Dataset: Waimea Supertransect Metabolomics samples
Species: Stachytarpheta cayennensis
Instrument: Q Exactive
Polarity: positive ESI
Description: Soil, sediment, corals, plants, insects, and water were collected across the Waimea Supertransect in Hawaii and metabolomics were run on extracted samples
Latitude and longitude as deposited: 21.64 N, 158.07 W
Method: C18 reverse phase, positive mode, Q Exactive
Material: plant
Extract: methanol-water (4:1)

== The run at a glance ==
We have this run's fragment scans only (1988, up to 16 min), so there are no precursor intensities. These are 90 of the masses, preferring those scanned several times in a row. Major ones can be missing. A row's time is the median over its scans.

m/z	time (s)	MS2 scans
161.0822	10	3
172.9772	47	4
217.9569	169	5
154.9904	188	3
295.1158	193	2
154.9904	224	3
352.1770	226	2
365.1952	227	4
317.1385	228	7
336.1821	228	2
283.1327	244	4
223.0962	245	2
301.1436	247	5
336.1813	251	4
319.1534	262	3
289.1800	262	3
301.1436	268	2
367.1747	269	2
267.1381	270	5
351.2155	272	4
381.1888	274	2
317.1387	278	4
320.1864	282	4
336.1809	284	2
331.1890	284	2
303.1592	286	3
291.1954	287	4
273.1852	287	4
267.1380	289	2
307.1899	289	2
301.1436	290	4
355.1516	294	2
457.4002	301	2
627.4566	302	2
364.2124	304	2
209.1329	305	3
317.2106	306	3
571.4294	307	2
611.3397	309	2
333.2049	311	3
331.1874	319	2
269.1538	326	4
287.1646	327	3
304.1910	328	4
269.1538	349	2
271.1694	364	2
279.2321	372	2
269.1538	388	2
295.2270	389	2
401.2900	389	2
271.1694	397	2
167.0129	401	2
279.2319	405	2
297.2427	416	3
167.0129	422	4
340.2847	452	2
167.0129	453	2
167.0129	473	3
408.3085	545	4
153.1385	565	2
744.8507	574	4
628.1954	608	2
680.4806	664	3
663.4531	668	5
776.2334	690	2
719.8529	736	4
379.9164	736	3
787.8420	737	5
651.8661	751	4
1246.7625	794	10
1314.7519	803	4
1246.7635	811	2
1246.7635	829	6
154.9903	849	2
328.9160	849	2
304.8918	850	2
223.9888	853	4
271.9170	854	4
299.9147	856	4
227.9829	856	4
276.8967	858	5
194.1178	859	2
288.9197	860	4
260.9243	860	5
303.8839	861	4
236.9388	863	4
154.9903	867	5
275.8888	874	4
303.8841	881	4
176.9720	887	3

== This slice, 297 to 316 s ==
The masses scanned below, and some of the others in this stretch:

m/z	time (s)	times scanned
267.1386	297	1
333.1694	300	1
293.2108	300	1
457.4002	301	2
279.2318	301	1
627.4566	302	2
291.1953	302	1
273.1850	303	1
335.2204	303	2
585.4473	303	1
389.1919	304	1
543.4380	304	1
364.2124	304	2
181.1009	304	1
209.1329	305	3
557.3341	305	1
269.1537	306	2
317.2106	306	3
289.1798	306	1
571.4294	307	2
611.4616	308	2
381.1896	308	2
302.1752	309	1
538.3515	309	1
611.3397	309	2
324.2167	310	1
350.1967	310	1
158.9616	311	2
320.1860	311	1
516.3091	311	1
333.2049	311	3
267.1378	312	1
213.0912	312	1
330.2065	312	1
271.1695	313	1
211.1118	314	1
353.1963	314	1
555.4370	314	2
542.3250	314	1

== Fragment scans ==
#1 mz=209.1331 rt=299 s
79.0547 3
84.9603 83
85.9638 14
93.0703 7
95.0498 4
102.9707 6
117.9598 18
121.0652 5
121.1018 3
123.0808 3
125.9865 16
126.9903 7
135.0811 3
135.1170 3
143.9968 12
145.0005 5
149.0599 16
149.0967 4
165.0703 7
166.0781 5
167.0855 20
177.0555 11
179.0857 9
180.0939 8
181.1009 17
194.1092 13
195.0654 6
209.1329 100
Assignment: Tentative composition C16H17+. Much of the strong signal is not assigned to this ion.

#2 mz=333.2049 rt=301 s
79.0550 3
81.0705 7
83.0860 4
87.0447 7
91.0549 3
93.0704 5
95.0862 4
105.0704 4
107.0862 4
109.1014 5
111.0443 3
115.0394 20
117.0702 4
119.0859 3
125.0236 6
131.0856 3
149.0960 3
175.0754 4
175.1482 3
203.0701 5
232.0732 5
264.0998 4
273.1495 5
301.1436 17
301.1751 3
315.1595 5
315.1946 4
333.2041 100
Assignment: Mass differences fit H2O to 315.1946. Small ions: 131.0856 C10H11+, 119.0859 C9H11+, 117.0702 C9H9+, 115.0394 C5H7O3+, 109.1014 C8H13+, 107.0862 C8H11+, 105.0704 C8H9+, 95.0862 C7H11+, 93.0704 C7H9+, 91.0549 C7H7+, 87.0447 C4H7O2+, 83.0860 C6H11+, 81.0705 C6H9+, 79.0550 C6H7+. Often a marker: 91.0549 (benzyl or tropylium); isomers are possible. Formula: undetermined. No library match.

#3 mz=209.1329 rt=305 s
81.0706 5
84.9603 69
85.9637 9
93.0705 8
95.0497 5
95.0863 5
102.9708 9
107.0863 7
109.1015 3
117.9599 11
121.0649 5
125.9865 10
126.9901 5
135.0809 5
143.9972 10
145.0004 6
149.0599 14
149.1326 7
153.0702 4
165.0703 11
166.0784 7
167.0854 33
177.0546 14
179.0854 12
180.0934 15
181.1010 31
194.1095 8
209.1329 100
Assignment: Tentative composition C16H17+.

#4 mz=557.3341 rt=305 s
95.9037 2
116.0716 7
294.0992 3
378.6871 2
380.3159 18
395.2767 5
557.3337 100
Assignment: Small ions: 116.0716 C5H10NO2+. Ranked ion formulas (unconfirmed): C28H50N2O7P+, score 0.12. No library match.

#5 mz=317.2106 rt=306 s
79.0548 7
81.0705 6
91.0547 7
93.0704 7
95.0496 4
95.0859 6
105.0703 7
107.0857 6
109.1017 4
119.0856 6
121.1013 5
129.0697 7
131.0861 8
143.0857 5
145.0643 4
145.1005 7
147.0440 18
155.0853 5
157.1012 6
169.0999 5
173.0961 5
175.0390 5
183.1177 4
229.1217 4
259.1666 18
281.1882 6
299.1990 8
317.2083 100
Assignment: Small ions: 157.1012 C12H13+, 155.0853 C12H11+, 143.0857 C11H11+, 131.0861 C10H11+, 129.0697 C10H9+, 121.1013 C9H13+, 119.0856 C9H11+, 109.1017 C8H13+, 107.0857 C8H11+, 105.0703 C8H9+, 95.0859 C7H11+, 95.0496 C6H7O+, 93.0704 C7H9+, 91.0547 C7H7+, 81.0705 C6H9+, 79.0548 C6H7+. Often a marker: 91.0547 (benzyl or tropylium); isomers are possible. Ranked ion formulas (unconfirmed): C18H30NaO3+, score 0.15. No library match. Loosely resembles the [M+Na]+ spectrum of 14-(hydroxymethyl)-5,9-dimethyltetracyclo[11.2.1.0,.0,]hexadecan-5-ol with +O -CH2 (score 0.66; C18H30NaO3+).

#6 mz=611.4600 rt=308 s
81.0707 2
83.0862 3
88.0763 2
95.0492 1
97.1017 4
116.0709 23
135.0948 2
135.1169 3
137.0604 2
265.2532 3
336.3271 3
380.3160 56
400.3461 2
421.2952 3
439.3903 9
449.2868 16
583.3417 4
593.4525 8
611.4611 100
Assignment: Mass differences fit H2O to 593.4525. Ranked ion formulas (unconfirmed): C34H63N2O7+, score 0.56. If right, neutral C34H62N2O7, [M+H]+. Under C34H63N2O7+: fragments: 593.4525 C34H61N2O6+, 439.3903 C26H51N2O3+, 421.2952 C25H41O5+, 380.3160 C23H42NO3+, 336.3271 C22H42NO+, 265.2532 C18H33O+, 137.0604 C8H9O2+, 135.1169 C10H15+, 116.0709 C5H10NO2+, 97.1017 C7H13+, 83.0862 C6H11+, 81.0707 C6H9+. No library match.

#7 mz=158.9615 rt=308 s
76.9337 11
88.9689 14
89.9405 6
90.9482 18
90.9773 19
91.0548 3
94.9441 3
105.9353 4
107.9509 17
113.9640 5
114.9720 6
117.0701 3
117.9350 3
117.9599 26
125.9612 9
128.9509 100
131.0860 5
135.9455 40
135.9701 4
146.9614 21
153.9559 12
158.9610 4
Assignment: Reads as salt cluster ion. Estimated probability 0.80.

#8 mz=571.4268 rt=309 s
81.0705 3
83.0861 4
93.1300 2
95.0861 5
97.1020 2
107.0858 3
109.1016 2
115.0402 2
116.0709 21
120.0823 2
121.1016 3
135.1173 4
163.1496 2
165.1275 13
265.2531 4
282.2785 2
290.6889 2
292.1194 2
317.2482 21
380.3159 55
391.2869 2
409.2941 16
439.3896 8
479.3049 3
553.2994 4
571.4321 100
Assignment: Small ions: 135.1173 C10H15+, 121.1016 C9H13+, 116.0709 C5H10NO2+, 107.0858 C8H11+, 95.0861 C7H11+, 83.0861 C6H11+, 81.0705 C6H9+. Formula: undetermined. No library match.

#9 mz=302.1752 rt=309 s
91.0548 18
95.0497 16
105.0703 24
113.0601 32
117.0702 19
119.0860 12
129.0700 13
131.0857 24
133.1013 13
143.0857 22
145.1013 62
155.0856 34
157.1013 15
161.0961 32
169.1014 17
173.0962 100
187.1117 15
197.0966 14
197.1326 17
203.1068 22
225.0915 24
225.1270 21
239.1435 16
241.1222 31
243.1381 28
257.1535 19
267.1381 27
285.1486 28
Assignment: Ion formula C18H24NO3+; adduct and structure open. Estimated probability 0.99.
Annotated peaks:
m/z 91.0548 C7H7+
m/z 95.0497 C6H7O+
m/z 105.0703 C8H9+
m/z 113.0601 C6H9O2+
m/z 117.0702 C9H9+
m/z 119.0860 C9H11+
m/z 129.0700 C10H9+
m/z 131.0857 C10H11+
m/z 133.1013 C10H13+
m/z 143.0857 C11H11+
m/z 145.1013 C11H13+
m/z 155.0856 C12H11+
m/z 157.1013 C12H13+
m/z 161.0961 C11H13O+
m/z 169.1014 C13H13+
m/z 173.0962 C12H13O+
m/z 187.1117 C13H15O+
m/z 197.0966 C14H13O+
m/z 197.1326 C15H17+
m/z 203.1068 C13H15O2+ (loss of C5H9NO)
m/z 225.0915 C15H13O2+
m/z 225.1270 C16H17O+ (loss of C2H7NO2)
m/z 239.1435 C17H19O+ (loss of CH5NO2)
m/z 241.1222 C16H17O2+ (loss of C2H7NO)
m/z 243.1381 C16H19O2+ (loss of C2H5NO)
m/z 257.1535 C17H21O2+ (loss of CH3NO)
m/z 267.1381 C18H19O2+ (loss of H2O + NH3)
m/z 285.1486 C18H21O3+ (loss of NH3)

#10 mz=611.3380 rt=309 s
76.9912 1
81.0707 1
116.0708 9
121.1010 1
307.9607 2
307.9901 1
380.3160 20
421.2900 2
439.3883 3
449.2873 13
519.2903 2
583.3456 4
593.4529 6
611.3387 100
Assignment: Tentative composition C30H52NaO11+. Another ion of the same compound would help confirm this.

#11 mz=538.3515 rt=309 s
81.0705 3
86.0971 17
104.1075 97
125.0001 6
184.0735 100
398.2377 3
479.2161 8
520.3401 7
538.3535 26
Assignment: [M+H]+ of LPC 18:1;O, C26H52NO8P. Estimated probability 0.91.
Annotated peaks:
m/z 86.0971 C5H12N+
m/z 104.1075 C5H14NO+
m/z 125.0001 C2H6O4P+
m/z 184.0735 C5H15NO4P+
m/z 520.3401 C26H51NO7P+ (loss of H2O)
m/z 538.3535 C26H53NO8P+ (precursor)

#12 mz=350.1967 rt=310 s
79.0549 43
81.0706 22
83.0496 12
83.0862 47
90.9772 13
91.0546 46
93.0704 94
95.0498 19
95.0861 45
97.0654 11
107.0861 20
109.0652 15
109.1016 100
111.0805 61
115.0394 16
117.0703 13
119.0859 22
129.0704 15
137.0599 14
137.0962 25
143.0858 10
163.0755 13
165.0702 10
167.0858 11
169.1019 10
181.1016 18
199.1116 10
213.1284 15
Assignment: Likely formula C19H24O5 ([M+NH4]+, ion C19H28NO5+). Estimated probability 0.92.
Annotated peaks:
m/z 79.0549 C6H7+
m/z 81.0706 C6H9+
m/z 83.0496 C5H7O+
m/z 83.0862 C6H11+
m/z 91.0546 C7H7+
m/z 93.0704 C7H9+
m/z 95.0498 C6H7O+
m/z 95.0861 C7H11+
m/z 97.0654 C6H9O+
m/z 107.0861 C8H11+
m/z 109.0652 C7H9O+
m/z 109.1016 C8H13+
m/z 111.0805 C7H11O+
m/z 115.0394 C5H7O3+
m/z 117.0703 C9H9+
m/z 119.0859 C9H11+
m/z 129.0704 C10H9+
m/z 137.0599 C8H9O2+
m/z 137.0962 C9H13O+
m/z 143.0858 C11H11+
m/z 163.0755 C10H11O2+
m/z 165.0702 C13H9+
m/z 167.0858 C13H11+
m/z 169.1019 C13H13+
m/z 181.1016 C14H13+
m/z 199.1116 C14H15O+
m/z 213.1284 C15H17O+

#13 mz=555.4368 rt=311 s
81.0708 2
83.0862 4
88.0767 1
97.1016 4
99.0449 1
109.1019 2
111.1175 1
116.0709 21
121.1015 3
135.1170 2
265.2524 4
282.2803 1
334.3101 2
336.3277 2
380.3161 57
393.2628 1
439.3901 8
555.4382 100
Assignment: Ion formula C31H59N2O6+; adduct and structure open. Estimated probability 0.93. Class: Carboxylic acids and derivatives.
Annotated peaks:
m/z 83.0862 C6H11+
m/z 97.1016 C7H13+
m/z 116.0709 C5H10NO2+
m/z 121.1015 C9H13+
m/z 135.1170 C10H15+
m/z 265.2524 C18H33O+
m/z 380.3161 C23H42NO3+
m/z 439.3901 C26H51N2O3+
m/z 555.4382 C31H59N2O6+ (precursor)

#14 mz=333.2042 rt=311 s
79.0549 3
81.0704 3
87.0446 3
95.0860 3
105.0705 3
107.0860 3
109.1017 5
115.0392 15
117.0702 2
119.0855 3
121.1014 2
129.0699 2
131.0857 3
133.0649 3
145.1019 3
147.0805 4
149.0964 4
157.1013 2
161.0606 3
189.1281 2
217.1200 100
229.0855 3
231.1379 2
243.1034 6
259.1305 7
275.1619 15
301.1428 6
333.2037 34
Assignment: Ion formula C20H29O4+; adduct and structure open. A better scan would help confirm this. Much of the strong signal is not assigned to this ion.

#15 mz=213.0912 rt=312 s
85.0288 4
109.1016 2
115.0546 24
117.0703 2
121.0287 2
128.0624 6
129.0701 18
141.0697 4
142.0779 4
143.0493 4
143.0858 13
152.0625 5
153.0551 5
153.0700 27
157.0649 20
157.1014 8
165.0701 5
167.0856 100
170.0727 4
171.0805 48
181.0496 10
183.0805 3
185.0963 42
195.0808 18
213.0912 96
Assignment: Ion formula C14H13O2+; adduct and structure open. Estimated probability 1.00.
Annotated peaks:
m/z 115.0546 C9H7+ (loss of C5H6O2)
m/z 129.0701 C10H9+ (loss of C4H4O2)
m/z 141.0697 C11H9+ (loss of C3H4O2)
m/z 143.0493 C10H7O+ (loss of C4H6O)
m/z 143.0858 C11H11+ (loss of C3H2O2)
m/z 153.0700 C12H9+ (loss of C2H4O2)
m/z 157.0649 C11H9O+ (loss of C3H4O)
m/z 157.1014 C12H13+ (loss of C2O2)
m/z 165.0701 C13H9+ (loss of CH4O2)
m/z 167.0856 C13H11+ (loss of CH2O2)
m/z 171.0805 C12H11O+ (loss of C2H2O)
m/z 185.0963 C13H13O+ (loss of CO)
m/z 195.0808 C14H11O+ (loss of H2O)
m/z 213.0912 C14H13O2+ (precursor)

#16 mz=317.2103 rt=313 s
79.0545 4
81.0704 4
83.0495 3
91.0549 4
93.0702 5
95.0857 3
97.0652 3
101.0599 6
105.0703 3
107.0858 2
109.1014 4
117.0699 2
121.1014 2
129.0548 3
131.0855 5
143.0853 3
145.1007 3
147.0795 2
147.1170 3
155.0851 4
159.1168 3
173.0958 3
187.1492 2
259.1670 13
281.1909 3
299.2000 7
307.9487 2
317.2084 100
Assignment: Mass differences fit H2O to 299.2000, 2 H2O to 281.1909. Small ions: 159.1168 C12H15+, 147.1170 C11H15+, 143.0853 C11H11+, 131.0855 C10H11+, 121.1014 C9H13+, 117.0699 C9H9+, 109.1014 C8H13+, 107.0858 C8H11+, 105.0703 C8H9+, 95.0857 C7H11+, 93.0702 C7H9+, 91.0549 C7H7+, 83.0495 C5H7O+, 81.0704 C6H9+, 79.0545 C6H7+. Often a marker: 91.0549 (benzyl or tropylium); isomers are possible. Ranked ion formulas (unconfirmed): C18H30NaO3+, score 0.14. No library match.

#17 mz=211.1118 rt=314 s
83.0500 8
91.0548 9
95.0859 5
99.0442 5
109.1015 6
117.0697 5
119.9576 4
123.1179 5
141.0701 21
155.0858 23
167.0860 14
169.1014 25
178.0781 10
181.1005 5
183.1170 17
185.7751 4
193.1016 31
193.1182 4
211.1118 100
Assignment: Ion formula C15H15O+; adduct and structure open. Estimated probability 1.00.
Annotated peaks:
m/z 83.0500 C5H7O+
m/z 91.0548 C7H7+
m/z 95.0859 C7H11+
m/z 117.0697 C9H9+ (loss of C6H6O)
m/z 141.0701 C11H9+ (loss of C4H6O)
m/z 155.0858 C12H11+ (loss of C3H4O)
m/z 167.0860 C13H11+ (loss of C2H4O)
m/z 169.1014 C13H13+ (loss of C2H2O)
m/z 178.0781 C14H10+•
m/z 183.1170 C14H15+ (loss of CO)
m/z 193.1016 C15H13+ (loss of H2O)
m/z 211.1118 C15H15O+ (precursor)

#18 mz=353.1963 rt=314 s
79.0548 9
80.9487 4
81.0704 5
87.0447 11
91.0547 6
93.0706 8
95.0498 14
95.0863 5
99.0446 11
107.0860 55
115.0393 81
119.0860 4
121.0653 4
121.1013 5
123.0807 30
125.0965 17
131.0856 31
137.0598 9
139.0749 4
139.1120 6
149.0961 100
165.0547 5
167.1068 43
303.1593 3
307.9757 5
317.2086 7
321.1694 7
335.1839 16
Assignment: Tentative composition C19H29O6+. Estimated probability 0.78.
Annotated peaks:
m/z 79.0548 C6H7+
m/z 81.0704 C6H9+
m/z 87.0447 C4H7O2+
m/z 91.0547 C7H7+
m/z 93.0706 C7H9+
m/z 95.0498 C6H7O+
m/z 95.0863 C7H11+
m/z 99.0446 C5H7O2+
m/z 107.0860 C8H11+
m/z 115.0393 C5H7O3+
m/z 119.0860 C9H11+
m/z 121.1013 C9H13+
m/z 123.0807 C8H11O+
m/z 125.0965 C8H13O+
m/z 131.0856 C10H11+
m/z 137.0598 C8H9O2+
m/z 139.1120 C9H15O+
m/z 149.0961 C10H13O+
m/z 165.0547 C9H9O3+
m/z 167.1068 C10H15O2+
m/z 321.1694 C18H25O5+ (loss of CH4O)

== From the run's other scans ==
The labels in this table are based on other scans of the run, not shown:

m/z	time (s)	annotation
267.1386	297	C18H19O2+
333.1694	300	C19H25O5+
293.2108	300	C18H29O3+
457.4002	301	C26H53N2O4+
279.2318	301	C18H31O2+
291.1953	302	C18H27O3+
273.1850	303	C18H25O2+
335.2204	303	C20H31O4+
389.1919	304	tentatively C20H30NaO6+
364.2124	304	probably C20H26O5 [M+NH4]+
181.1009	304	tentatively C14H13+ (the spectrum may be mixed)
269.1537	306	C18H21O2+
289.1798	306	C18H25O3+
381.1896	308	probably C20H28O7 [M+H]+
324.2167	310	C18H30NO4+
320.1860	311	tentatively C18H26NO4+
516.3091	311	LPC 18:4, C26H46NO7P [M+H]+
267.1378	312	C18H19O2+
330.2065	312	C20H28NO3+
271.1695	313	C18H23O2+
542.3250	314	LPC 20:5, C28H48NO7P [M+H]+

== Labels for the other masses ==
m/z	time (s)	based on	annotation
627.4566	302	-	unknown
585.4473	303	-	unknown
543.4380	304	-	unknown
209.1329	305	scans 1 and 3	tentatively C16H17+ (the spectrum may be mixed)
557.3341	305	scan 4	unknown
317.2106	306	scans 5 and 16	unknown
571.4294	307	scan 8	unknown
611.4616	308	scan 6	unknown
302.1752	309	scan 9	C18H24NO3+
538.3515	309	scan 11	LPC 18:1;O, C26H52NO8P [M+H]+
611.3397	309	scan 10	tentatively C30H52NaO11+
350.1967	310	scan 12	probably C19H24O5 [M+NH4]+
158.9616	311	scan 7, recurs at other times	probably a salt cluster ion (perhaps background, or a peak's tail)
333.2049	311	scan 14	probably C20H29O4+ (the spectrum may be mixed)
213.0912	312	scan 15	C14H13O2+
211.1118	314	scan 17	C15H15O+
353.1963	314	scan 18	tentatively C19H29O6+
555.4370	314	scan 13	C31H59N2O6+